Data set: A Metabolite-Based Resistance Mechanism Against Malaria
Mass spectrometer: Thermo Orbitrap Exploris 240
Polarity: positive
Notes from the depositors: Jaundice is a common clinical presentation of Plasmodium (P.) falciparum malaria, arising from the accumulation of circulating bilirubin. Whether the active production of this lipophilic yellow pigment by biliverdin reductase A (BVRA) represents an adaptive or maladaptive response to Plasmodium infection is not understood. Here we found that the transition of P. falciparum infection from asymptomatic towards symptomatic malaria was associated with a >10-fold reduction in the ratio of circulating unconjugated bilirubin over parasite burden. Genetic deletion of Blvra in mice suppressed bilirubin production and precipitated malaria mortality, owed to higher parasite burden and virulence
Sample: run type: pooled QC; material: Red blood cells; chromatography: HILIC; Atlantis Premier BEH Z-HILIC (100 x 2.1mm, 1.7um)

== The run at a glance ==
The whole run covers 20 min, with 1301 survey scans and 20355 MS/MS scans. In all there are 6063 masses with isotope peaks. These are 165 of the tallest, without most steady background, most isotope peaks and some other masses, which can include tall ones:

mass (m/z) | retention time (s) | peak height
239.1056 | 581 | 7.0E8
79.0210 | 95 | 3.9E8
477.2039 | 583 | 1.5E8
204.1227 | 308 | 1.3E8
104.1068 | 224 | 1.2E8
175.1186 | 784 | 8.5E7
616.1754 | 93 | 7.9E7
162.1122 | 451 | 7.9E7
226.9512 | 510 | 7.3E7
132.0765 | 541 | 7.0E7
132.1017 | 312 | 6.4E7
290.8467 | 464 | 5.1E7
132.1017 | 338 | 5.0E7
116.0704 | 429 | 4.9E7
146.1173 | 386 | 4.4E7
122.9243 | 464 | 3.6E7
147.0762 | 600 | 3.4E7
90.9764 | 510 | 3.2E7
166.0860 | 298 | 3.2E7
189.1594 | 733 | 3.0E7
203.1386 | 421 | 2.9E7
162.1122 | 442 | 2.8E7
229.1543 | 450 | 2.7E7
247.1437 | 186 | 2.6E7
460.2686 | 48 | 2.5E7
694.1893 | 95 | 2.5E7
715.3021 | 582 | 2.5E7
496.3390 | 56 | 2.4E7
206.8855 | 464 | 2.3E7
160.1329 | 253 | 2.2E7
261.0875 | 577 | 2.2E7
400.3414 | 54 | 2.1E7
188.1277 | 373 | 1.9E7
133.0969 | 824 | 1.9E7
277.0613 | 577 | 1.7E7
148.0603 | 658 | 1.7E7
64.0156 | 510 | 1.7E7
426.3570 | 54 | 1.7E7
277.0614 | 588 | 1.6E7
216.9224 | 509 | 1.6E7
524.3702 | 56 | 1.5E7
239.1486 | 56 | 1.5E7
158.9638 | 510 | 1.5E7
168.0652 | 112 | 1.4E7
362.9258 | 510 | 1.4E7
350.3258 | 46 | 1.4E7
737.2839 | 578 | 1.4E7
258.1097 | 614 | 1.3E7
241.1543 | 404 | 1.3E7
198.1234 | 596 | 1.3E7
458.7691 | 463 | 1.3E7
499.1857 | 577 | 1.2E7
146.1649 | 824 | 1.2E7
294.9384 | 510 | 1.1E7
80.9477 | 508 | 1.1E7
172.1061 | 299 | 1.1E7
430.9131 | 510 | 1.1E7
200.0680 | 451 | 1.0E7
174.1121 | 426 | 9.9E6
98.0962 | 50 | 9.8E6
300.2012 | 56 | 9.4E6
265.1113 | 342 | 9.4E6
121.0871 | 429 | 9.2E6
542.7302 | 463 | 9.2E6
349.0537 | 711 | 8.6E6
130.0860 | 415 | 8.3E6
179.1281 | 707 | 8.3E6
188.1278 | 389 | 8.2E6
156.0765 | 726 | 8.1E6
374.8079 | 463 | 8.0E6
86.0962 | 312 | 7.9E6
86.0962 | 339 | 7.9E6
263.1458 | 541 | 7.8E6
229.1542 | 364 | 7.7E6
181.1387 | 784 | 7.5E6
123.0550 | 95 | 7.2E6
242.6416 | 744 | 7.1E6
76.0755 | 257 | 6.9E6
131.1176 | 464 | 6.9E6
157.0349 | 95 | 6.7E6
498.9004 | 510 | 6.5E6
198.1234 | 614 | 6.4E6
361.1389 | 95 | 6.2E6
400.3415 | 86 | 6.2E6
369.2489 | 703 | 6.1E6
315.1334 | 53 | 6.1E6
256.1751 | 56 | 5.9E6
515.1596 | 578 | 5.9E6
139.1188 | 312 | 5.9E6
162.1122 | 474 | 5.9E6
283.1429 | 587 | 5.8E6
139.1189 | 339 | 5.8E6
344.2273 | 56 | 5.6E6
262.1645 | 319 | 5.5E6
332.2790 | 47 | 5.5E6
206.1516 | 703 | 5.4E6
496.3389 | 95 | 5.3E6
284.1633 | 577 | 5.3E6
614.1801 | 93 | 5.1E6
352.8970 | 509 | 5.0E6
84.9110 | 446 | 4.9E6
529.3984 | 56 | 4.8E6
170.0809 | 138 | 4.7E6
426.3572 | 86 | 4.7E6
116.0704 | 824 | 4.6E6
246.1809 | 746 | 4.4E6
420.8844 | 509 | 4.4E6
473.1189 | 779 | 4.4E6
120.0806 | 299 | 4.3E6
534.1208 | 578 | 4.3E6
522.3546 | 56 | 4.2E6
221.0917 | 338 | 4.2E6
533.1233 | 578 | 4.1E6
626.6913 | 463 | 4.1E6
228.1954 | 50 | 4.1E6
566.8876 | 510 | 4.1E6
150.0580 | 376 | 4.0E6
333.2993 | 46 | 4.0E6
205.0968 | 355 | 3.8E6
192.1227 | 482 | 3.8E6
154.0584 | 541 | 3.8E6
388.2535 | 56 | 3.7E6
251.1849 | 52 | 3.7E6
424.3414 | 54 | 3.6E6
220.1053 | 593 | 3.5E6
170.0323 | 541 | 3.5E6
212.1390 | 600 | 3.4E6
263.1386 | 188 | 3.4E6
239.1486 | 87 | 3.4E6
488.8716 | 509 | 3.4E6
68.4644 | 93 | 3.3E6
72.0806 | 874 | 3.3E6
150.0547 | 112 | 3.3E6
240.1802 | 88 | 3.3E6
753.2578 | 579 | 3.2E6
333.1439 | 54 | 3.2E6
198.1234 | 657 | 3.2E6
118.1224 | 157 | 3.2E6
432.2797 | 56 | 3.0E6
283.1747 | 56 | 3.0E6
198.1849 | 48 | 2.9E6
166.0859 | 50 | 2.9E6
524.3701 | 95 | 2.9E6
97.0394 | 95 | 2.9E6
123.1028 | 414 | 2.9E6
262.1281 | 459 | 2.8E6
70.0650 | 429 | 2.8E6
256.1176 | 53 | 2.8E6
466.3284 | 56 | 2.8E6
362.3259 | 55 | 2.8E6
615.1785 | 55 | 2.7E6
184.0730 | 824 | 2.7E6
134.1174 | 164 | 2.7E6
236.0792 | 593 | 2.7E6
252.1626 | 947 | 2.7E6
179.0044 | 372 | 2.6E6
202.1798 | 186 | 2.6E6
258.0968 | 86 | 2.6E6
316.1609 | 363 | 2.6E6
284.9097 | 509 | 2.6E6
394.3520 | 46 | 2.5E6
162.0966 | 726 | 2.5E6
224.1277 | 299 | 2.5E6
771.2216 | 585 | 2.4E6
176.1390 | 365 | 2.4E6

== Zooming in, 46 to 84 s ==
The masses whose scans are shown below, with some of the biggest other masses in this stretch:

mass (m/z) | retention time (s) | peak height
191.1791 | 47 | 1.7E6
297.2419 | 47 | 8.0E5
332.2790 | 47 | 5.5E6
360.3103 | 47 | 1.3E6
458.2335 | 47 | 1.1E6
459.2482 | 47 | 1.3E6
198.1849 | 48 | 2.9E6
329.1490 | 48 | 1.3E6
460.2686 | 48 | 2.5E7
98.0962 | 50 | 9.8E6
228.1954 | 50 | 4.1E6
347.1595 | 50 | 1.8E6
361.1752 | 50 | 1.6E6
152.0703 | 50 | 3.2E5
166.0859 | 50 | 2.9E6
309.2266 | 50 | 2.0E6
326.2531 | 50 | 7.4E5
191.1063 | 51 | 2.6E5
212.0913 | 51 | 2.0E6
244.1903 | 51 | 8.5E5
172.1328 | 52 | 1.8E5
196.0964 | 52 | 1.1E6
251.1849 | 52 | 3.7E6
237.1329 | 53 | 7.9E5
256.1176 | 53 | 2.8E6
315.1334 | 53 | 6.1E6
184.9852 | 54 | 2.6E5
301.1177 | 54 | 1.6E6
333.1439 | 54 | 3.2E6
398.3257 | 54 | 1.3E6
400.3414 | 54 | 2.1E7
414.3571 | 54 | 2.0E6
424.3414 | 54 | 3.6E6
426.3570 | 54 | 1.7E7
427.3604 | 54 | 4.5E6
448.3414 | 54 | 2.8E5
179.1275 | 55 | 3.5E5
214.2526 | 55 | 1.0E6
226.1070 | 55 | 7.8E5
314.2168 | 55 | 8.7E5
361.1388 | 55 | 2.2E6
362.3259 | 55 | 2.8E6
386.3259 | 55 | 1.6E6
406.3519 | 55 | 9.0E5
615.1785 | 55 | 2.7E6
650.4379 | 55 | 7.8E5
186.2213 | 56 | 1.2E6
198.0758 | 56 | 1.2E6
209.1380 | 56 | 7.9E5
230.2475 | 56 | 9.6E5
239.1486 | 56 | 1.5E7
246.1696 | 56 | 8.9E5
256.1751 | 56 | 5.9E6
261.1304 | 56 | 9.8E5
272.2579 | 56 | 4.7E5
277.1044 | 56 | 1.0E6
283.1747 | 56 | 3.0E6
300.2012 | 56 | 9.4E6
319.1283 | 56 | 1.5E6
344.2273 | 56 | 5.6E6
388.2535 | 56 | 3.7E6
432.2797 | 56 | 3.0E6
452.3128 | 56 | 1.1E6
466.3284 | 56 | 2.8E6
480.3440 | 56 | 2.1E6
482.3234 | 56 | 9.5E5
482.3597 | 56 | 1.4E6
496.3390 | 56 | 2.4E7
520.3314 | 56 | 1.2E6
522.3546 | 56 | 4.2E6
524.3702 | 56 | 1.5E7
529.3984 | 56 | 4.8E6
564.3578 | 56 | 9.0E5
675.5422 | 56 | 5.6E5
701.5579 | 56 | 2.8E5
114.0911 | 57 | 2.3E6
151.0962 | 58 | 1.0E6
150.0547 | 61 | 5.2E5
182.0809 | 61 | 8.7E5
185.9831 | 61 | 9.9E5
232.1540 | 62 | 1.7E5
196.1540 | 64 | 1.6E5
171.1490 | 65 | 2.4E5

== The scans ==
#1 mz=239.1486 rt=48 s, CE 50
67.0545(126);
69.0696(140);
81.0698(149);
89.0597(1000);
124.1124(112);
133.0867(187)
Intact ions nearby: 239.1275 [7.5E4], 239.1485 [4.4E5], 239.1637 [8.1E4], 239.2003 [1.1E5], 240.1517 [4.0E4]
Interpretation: The ion is C10H23O6+. Estimated probability 1.00. Likely class: Organooxygen compounds. May be an in-source fragment.
Assigned peaks:
- 67.0545 = C5H7+
- 69.0696 = C5H9+
- 81.0698 = C6H9+
- 89.0597 = C4H9O2+
- 133.0867 = C6H13O3+

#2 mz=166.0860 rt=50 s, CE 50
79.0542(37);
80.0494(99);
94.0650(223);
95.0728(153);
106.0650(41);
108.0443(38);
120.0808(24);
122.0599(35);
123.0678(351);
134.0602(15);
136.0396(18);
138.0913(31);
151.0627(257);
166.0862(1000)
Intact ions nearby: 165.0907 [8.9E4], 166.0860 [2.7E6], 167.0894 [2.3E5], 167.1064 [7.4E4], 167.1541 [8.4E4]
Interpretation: The ion is C9H12NO2+. Estimated probability 0.99.
Assigned peaks:
- 79.0542 = C6H7+
- 80.0494 = C5H6N+
- 94.0650 = C6H8N+
- 106.0650 = C7H8N+
- 108.0443 = C6H6NO+
- 120.0808 = C8H10N+
- 122.0599 = C7H8NO+
- 123.0678 = C7H9NO+•
- 134.0602 = C8H8NO+
- 136.0396 = C7H6NO2+
- 138.0913 = C8H12NO+
- 151.0627 = C8H9NO2+•
- 166.0862 = precursor

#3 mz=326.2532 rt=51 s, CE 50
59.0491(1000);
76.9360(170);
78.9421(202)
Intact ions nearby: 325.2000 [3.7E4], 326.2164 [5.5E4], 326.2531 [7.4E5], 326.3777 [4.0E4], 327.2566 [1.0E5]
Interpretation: Likely PPG (5), CC(O)COC(C)COC(C)COC(C)COC(C)CO (C15H32O6, [M+NH4]+). Estimated probability 0.73. Likely class: Organooxygen compounds. This ion alone may not settle the call.
Assigned peaks:
- 59.0491 = C3H7O+

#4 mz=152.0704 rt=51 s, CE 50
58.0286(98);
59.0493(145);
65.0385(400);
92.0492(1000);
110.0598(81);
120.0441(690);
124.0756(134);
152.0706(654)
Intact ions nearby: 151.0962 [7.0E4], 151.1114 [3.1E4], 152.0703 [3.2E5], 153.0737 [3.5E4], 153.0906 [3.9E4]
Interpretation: The ion is C8H10NO2+. Estimated probability 1.00.
Assigned peaks:
- 58.0286 = C2H4NO+
- 59.0493 = C3H7O+
- 65.0385 = C5H5+
- 92.0492 = C6H6N+
- 110.0598 = C6H8NO+
- 120.0441 = C7H6NO+
- 124.0756 = C7H10NO+
- 152.0706 = precursor

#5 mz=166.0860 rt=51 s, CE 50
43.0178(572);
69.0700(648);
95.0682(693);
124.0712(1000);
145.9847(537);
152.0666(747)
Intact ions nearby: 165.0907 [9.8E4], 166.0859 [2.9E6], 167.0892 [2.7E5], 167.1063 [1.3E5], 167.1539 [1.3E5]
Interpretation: The ion is C9H12NO2+. Some main peaks are unassigned, so the spectrum may be mixed.

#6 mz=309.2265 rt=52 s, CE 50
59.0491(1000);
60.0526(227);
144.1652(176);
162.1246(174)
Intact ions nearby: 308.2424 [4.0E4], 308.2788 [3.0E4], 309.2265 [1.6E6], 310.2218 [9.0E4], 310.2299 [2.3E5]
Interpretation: Appears at about the same time as scan 3, and the two masses fit one molecule, C15H32O6, as [M+NH4]+ there and [M+H]+ here. Likely PPG (5), CC(O)COC(C)COC(C)COC(C)COC(C)CO (C15H32O6, [M+H]+). Estimated probability 0.83. Likely class: Organooxygen compounds.
Structure candidates for C15H32O6 [M+H]+, most likely first:
- PPG (5), CC(O)COC(C)COC(C)COC(C)COC(C)CO (0.83)
- none of these (0.17)
Assigned peaks:
- 59.0491 = C3H7O+

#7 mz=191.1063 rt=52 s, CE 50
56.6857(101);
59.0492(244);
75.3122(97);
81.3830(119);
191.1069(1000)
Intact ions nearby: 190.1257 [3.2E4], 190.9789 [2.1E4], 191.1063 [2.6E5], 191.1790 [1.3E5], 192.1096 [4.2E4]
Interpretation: The ion is C12H15O2+. This scan alone may not settle the call.

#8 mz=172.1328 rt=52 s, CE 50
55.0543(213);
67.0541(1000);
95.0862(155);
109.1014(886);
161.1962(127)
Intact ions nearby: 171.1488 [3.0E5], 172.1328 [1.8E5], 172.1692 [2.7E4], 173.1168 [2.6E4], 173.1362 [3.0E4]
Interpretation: The ion is C9H18NO2+. Estimated probability 1.00.
Assigned peaks:
- 55.0543 = C4H7+
- 67.0541 = C5H7+
- 95.0862 = C7H11+
- 109.1014 = C8H13+

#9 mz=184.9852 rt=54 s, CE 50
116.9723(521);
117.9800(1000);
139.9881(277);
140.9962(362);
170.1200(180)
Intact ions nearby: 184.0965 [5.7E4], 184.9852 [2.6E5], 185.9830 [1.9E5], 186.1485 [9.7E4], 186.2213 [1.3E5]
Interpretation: Likely inorganic or metal-containing ion. This scan alone may not settle the call. Estimated probability 0.78.

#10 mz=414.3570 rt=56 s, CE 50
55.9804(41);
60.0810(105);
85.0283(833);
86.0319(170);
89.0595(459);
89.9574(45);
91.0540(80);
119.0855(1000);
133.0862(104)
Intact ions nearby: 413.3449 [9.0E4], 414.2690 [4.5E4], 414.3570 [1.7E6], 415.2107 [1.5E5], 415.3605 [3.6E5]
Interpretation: Ion formula probably C24H48NO4+. Estimated probability 0.75.
Assigned peaks:
- 60.0810 = C3H10N+
- 85.0283 = C4H5O2+
- 91.0540 = C7H7+
- 119.0855 = C9H11+

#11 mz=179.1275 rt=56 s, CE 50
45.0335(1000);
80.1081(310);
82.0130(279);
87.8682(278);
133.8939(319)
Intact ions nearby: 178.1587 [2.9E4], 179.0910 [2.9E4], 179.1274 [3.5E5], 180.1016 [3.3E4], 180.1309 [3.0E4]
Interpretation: The ion is C8H19O4+. Some main peaks are unassigned, so the spectrum may be mixed.

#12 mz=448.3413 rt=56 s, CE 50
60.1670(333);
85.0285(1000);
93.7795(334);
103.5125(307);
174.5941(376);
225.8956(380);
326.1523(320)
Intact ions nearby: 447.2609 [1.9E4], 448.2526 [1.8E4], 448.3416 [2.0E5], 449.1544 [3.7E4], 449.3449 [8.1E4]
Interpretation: Ion formula probably C27H46NO4+. Some main peaks are unassigned, so the spectrum may be mixed.

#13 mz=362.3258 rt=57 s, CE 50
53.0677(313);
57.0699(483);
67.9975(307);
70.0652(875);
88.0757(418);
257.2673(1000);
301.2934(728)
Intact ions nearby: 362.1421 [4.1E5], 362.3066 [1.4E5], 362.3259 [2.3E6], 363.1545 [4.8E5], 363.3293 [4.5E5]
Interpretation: The ion is C20H44NO4+. This scan alone may not settle the call.

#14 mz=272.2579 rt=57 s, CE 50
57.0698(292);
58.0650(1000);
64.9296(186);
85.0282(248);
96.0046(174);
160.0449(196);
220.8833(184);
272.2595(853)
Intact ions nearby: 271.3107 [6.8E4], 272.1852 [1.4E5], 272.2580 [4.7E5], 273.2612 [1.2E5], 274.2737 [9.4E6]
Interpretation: Likely formula C16H33NO2 ([M+H]+, ion C16H34NO2+). Estimated probability 0.74.
Structure candidates for C16H33NO2 [M+H]+, most likely first:
- 2-(Dodecyldimethylammonio)acetate, CCCCCCCCCCCC[N+](C)(C)CC(=O)[O-] (0.18)
- none of these (0.82)
Assigned peaks:
- 57.0698 = C4H9+
- 58.0650 = C3H8N+
- 85.0282 = C4H5O2+
- 272.2595 = precursor

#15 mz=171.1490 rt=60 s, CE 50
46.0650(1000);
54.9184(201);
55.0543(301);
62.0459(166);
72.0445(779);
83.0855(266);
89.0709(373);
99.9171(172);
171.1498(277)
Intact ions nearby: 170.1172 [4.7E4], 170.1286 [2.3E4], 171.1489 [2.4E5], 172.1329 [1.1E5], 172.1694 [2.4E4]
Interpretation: The ion is C9H19N2O+. May be an in-source fragment. Estimated probability 1.00.
Assigned peaks:
- 46.0650 = C2H8N+
- 55.0543 = C4H7+
- 72.0445 = C3H6NO+
- 83.0855 = C6H11+
- 89.0709 = C3H9N2O+
- 171.1498 = precursor

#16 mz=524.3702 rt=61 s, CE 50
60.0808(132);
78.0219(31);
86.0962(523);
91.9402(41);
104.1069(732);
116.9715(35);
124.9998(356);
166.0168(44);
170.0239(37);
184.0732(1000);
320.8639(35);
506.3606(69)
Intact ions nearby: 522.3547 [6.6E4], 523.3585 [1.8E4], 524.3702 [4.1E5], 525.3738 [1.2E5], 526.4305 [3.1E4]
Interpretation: Fragments are those of a lysophosphatidylcholine. Mass fits LPC 18:0, C26H54NO7P, as [M+H]+.
Assigned peaks:
- 60.0808 = C3H10N+
- 86.0962 = C5H12N+
- 104.1069 = C5H14NO+
- 124.9998 = C2H6O4P+
- 184.0732 = C5H15NO4P+
- 506.3606 = C26H53NO6P+

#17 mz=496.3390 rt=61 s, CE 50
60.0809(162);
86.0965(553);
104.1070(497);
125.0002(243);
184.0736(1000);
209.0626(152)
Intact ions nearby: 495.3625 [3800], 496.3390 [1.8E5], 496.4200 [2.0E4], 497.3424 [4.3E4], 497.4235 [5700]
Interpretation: [M+H]+ of LPC 16:0, C24H50NO7P (rule-based lipid annotation).
Assigned peaks:
- 60.0809 = C3H10N+
- 86.0965 = C5H12N+
- 104.1070 = C5H14NO+
- 125.0002 = C2H6O4P+
- 184.0736 = C5H15NO4P+

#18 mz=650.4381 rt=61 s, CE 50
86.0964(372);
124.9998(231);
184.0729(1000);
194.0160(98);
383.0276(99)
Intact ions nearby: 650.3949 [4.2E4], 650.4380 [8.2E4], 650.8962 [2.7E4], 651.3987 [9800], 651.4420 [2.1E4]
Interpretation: A weak lead: PC 25:1;O, C33H65NO9P, [M]+. Estimated probability 0.69.
Assigned peaks:
- 86.0964 = C5H12N+
- 124.9998 = C2H6O4P+
- 184.0729 = C5H15NO4P+

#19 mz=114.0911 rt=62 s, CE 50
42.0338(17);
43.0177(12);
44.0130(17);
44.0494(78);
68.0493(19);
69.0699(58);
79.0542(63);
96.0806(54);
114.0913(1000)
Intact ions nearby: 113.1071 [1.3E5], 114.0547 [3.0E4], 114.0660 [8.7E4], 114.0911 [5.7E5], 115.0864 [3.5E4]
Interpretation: Likely Caprolactam, OC1=NCCCCC1 (C6H11NO, [M+H]+). Estimated probability 0.77. Likely class: Lactams.
Structure candidates for C6H11NO [M+H]+, most likely first:
- Caprolactam, OC1=NCCCCC1 (0.77)
- Cyclohexanone oxime, ON=C1CCCCC1 (0.09)
- none of these (0.14)
Assigned peaks:
- 42.0338 = C2H4N+
- 43.0177 = C2H3O+
- 44.0130 = CH2NO+
- 44.0494 = C2H6N+
- 68.0493 = C4H6N+
- 69.0699 = C5H9+
- 79.0542 = C6H7+
- 96.0806 = C6H10N+
- 114.0913 = precursor

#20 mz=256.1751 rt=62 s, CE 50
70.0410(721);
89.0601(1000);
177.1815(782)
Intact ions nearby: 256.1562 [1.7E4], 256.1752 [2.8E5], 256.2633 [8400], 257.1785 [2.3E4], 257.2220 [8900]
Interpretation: This mass peaks at the same time as that of scan 1, and together they fit one molecule, C10H22O6, as [M+H]+ there and [M+NH4]+ here. So this ion is probably C10H26NO6+.
Assigned peaks:
- 89.0601 = C4H9O2+

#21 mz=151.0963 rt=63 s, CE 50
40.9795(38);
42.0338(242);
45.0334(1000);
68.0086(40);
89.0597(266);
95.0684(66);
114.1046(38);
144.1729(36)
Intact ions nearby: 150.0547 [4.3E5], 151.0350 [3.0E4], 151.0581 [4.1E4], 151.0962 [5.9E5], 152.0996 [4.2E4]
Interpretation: Likely formula C6H14O4 ([M+H]+, ion C6H15O4+). This scan alone may not settle the call. Estimated probability 0.80.
Structure candidates for C6H14O4 [M+H]+, most likely first:
- Triethylene glycol, OCCOCCOCCO (0.35)
- none of these (0.65)
Assigned peaks:
- 45.0334 = C2H5O+
- 89.0597 = C4H9O2+

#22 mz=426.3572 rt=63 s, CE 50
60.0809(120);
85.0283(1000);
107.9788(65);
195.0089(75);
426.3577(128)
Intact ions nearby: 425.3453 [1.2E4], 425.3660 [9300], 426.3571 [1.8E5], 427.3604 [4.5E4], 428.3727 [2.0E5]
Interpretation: The ion is C25H48NO4+. Estimated probability 0.93.
Assigned peaks:
- 60.0809 = C3H10N+
- 85.0283 = C4H5O2+
- 426.3577 = precursor

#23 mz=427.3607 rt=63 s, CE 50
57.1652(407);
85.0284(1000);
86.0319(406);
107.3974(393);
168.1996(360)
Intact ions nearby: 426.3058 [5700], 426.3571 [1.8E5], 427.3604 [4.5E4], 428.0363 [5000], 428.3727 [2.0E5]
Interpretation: The ion is C25H48NO4+. What was isolated is the M+1 isotope of that ion.

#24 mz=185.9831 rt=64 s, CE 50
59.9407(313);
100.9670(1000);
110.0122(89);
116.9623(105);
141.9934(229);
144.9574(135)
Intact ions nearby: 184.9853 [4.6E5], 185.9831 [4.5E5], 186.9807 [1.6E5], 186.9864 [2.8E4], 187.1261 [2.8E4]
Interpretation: Likely inorganic or metal-containing ion. Estimated probability 0.80.

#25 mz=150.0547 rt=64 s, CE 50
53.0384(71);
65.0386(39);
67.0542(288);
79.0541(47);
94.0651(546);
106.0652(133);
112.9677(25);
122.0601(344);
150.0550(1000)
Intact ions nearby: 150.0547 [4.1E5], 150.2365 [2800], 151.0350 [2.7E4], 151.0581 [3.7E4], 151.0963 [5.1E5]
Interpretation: Level 2: Pyridoxal | C8H9NO3 | [M+H-H2O]+ | Cc1ncc(CO)c(C=O)c1O. Compound class: Pyridines and derivatives.
Assigned peaks:
- 53.0384 = C4H5+
- 65.0386 = C5H5+
- 67.0542 = C5H7+
- 79.0541 = C6H7+
- 94.0651 = C6H8N+
- 106.0652 = C7H8N+
- 122.0601 = C7H8NO+
- 150.0550 = precursor

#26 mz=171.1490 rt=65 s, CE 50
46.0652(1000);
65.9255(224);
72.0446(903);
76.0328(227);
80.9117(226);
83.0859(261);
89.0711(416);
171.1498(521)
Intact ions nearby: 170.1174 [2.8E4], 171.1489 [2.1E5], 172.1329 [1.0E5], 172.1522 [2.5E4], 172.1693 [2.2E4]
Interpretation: The ion is C9H19N2O+. Estimated probability 1.00. Likely class: Organic carbonic acids and derivatives. May be an in-source fragment.
Assigned peaks:
- 46.0652 = C2H8N+
- 72.0446 = C3H6NO+
- 83.0859 = C6H11+
- 89.0711 = C3H9N2O+
- 171.1498 = precursor

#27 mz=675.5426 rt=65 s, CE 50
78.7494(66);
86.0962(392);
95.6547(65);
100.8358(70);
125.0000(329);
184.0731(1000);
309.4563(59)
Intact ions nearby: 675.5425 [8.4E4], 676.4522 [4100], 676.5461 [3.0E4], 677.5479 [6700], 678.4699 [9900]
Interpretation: The ion is C37H76N2O6P+. Estimated probability 1.00.
Assigned peaks:
- 86.0962 = C5H12N+
- 125.0000 = C2H6O4P+
- 184.0731 = C5H15NO4P+

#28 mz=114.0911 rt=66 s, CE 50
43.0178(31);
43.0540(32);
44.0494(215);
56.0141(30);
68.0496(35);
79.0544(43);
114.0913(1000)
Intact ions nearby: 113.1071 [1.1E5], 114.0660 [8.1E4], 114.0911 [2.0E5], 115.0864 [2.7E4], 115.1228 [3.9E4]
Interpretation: The ion is C6H12NO+. Estimated probability 1.00.
Assigned peaks:
- 43.0178 = C2H3O+
- 43.0540 = C3H7+
- 44.0494 = C2H6N+
- 68.0496 = C4H6N+
- 79.0544 = C6H7+
- 114.0913 = precursor

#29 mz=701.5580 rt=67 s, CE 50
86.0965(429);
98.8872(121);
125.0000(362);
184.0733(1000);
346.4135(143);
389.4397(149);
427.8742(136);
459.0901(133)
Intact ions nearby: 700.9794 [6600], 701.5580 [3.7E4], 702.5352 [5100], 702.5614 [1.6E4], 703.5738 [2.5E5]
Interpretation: Fragments are those of a sphingomyelin. Mass fits SM 34:2;O2, C39H77N2O6P, as [M+H]+.
Assigned peaks:
- 86.0965 = C5H12N+
- 125.0000 = C2H6O4P+
- 184.0733 = C5H15NO4P+

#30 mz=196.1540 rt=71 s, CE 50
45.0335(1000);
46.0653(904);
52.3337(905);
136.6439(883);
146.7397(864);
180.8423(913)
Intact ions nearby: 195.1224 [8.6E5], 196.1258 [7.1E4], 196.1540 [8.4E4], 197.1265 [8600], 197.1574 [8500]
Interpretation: Ion formula probably C8H22NO4+. Some main peaks are unassigned, so the spectrum may be mixed. The spectrum may be mixed.

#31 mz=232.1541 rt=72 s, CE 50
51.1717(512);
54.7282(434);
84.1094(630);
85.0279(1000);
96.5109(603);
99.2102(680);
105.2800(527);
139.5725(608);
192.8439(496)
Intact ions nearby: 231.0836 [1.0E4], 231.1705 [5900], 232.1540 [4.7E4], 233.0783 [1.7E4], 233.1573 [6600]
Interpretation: Ion formula probably C11H22NO4+. Some main peaks are unassigned, so the spectrum may be mixed.

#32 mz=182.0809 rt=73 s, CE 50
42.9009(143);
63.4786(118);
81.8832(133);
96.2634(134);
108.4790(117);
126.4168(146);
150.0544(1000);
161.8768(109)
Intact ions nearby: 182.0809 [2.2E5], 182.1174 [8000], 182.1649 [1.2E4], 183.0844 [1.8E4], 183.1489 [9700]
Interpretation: Likely formula C9H11NO3 ([M+H]+, ion C9H12NO3+). Estimated probability 0.84.
Structure candidates for C9H11NO3 [M+H]+, most likely first:
- methyl 2-amino-6-methoxybenzoate, COC(=O)c1c(N)cccc1OC (0.07)
- methyl 2-amino-3-methoxybenzoate, COC(=O)c1cccc(OC)c1N (0.04)
- none of these (0.89)
Assigned peaks:
- 150.0544 = C8H8NO2+

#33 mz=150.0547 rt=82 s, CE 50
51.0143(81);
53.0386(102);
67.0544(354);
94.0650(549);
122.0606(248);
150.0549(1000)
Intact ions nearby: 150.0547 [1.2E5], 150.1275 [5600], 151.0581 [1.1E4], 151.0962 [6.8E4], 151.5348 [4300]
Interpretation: Appears at about the same time as scan 32, whose fragments include this mass, so it may be a piece broken off in the ion source. Without that clue: The ion is C8H8NO2+. Estimated probability 1.00.
Assigned peaks:
- 53.0386 = C4H5+
- 67.0544 = C5H7+
- 94.0650 = C6H8N+
- 122.0606 = C7H8NO+
- 150.0549 = precursor

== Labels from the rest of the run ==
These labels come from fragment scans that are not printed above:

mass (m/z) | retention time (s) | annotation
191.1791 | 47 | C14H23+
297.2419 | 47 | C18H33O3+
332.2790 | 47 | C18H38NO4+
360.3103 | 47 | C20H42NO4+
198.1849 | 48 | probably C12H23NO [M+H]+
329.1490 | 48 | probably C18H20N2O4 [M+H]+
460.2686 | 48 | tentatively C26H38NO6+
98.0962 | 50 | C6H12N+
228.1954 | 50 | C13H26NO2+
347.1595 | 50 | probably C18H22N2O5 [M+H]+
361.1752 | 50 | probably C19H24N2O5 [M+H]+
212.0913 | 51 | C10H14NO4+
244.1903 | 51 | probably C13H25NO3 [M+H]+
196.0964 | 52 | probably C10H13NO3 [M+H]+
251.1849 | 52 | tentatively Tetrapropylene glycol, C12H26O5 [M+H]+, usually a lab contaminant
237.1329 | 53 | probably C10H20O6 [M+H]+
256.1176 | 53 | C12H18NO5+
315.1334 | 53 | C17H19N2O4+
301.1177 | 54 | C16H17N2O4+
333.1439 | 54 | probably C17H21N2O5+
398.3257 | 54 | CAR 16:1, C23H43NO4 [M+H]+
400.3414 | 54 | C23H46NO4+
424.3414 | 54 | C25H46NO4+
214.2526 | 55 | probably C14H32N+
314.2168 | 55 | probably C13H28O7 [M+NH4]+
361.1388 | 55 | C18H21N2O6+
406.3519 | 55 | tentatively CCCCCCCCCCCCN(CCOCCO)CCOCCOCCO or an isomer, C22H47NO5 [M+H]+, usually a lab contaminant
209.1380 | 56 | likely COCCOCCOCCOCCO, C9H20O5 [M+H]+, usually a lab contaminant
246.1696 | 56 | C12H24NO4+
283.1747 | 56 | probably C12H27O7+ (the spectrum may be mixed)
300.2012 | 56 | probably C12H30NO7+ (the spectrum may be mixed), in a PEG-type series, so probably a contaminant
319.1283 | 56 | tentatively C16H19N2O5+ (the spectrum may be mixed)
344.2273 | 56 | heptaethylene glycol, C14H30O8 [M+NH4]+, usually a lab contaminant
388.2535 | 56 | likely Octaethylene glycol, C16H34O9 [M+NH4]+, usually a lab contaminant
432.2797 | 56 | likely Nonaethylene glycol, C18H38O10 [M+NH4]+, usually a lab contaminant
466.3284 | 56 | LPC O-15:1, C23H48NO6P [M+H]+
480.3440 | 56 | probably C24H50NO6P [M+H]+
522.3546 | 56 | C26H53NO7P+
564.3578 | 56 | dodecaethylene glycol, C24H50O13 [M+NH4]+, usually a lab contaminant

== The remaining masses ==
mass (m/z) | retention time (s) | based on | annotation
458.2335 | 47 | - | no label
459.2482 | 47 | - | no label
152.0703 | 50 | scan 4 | C8H10NO2+
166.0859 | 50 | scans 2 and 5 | C9H12NO2+
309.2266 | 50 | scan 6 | likely PPG (5), C15H32O6 [M+H]+, usually a lab contaminant
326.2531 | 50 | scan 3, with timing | probably [M+NH4]+ of the molecule that gives 309.2266 (likely PPG (5)), usually a lab contaminant
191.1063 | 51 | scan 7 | probably C12H15O2+
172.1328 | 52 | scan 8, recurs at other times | C9H18NO2+ (perhaps background, or a peak's tail)
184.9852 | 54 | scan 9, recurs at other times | probably an inorganic or metal-containing ion (perhaps background, or a peak's tail)
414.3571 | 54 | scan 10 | tentatively C24H48NO4+
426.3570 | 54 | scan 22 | C25H48NO4+
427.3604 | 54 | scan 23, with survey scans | probably an isotope peak of 426.3570
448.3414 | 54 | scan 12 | tentatively C27H46NO4+ (the spectrum may be mixed)
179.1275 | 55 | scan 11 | probably C8H19O4+ (the spectrum may be mixed)
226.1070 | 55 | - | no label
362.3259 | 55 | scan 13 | probably C20H44NO4+
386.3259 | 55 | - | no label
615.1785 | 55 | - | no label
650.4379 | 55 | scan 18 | tentatively PC 25:1;O, C33H65NO9P [M]+
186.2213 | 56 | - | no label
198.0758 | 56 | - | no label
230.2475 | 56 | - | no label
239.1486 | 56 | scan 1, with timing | probably [M+H]+ of the molecule that gives 256.1751 (C10H22O6), in a PEG-type series, so probably a contaminant
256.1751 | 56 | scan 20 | probably C10H22O6 [M+NH4]+, in a PEG-type series, so probably a contaminant
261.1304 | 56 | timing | probably [M+Na]+ of the molecule that gives 256.1751 (C10H22O6), in a PEG-type series, so probably a contaminant
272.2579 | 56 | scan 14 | probably C16H33NO2 [M+H]+
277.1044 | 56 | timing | probably [M+K]+ of the molecule that gives 256.1751 (C10H22O6), in a PEG-type series, so probably a contaminant
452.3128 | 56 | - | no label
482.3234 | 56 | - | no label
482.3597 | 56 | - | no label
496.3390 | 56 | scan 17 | LPC 16:0, C24H50NO7P [M+H]+
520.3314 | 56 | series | probably an ethoxylated polymer, in a series 44.026 Da apart in neutral mass
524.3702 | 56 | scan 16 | LPC 18:0, C26H54NO7P [M+H]+
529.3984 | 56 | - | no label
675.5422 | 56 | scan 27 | C37H76N2O6P+
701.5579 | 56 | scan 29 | SM 34:2;O2, C39H77N2O6P [M+H]+
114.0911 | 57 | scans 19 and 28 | likely Caprolactam, C6H11NO [M+H]+, usually a lab contaminant
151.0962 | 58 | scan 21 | probably C6H14O4 [M+H]+
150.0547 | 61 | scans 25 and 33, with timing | putatively Pyridoxal, C8H9NO3 [M+H-H2O]+, though it may just be an in-source fragment of the molecule that gives 182.0809 (C9H11NO3)
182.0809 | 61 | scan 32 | probably C9H11NO3 [M+H]+
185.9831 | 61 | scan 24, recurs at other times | probably an inorganic or metal-containing ion (perhaps background, or a peak's tail)
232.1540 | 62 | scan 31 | tentatively C11H22NO4+ (the spectrum may be mixed)
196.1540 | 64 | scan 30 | tentatively C8H22NO4+ (the spectrum may be mixed)
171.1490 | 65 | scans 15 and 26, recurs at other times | C9H19N2O+ (perhaps background, or a peak's tail)

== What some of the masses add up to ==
- At 50 s, 2 masses probably come from one molecule, likely PPG (5) (C15H32O6), usually a lab contaminant: 309.2266 [M+H]+ and 326.2531 [M+NH4]+.
- At 56 s, 4 masses probably come from one molecule, C10H22O6, in a PEG-type series, so probably a contaminant: 256.1751 [M+NH4]+, 239.1486 [M+H]+, 261.1304 [M+Na]+ and 277.1044 [M+K]+.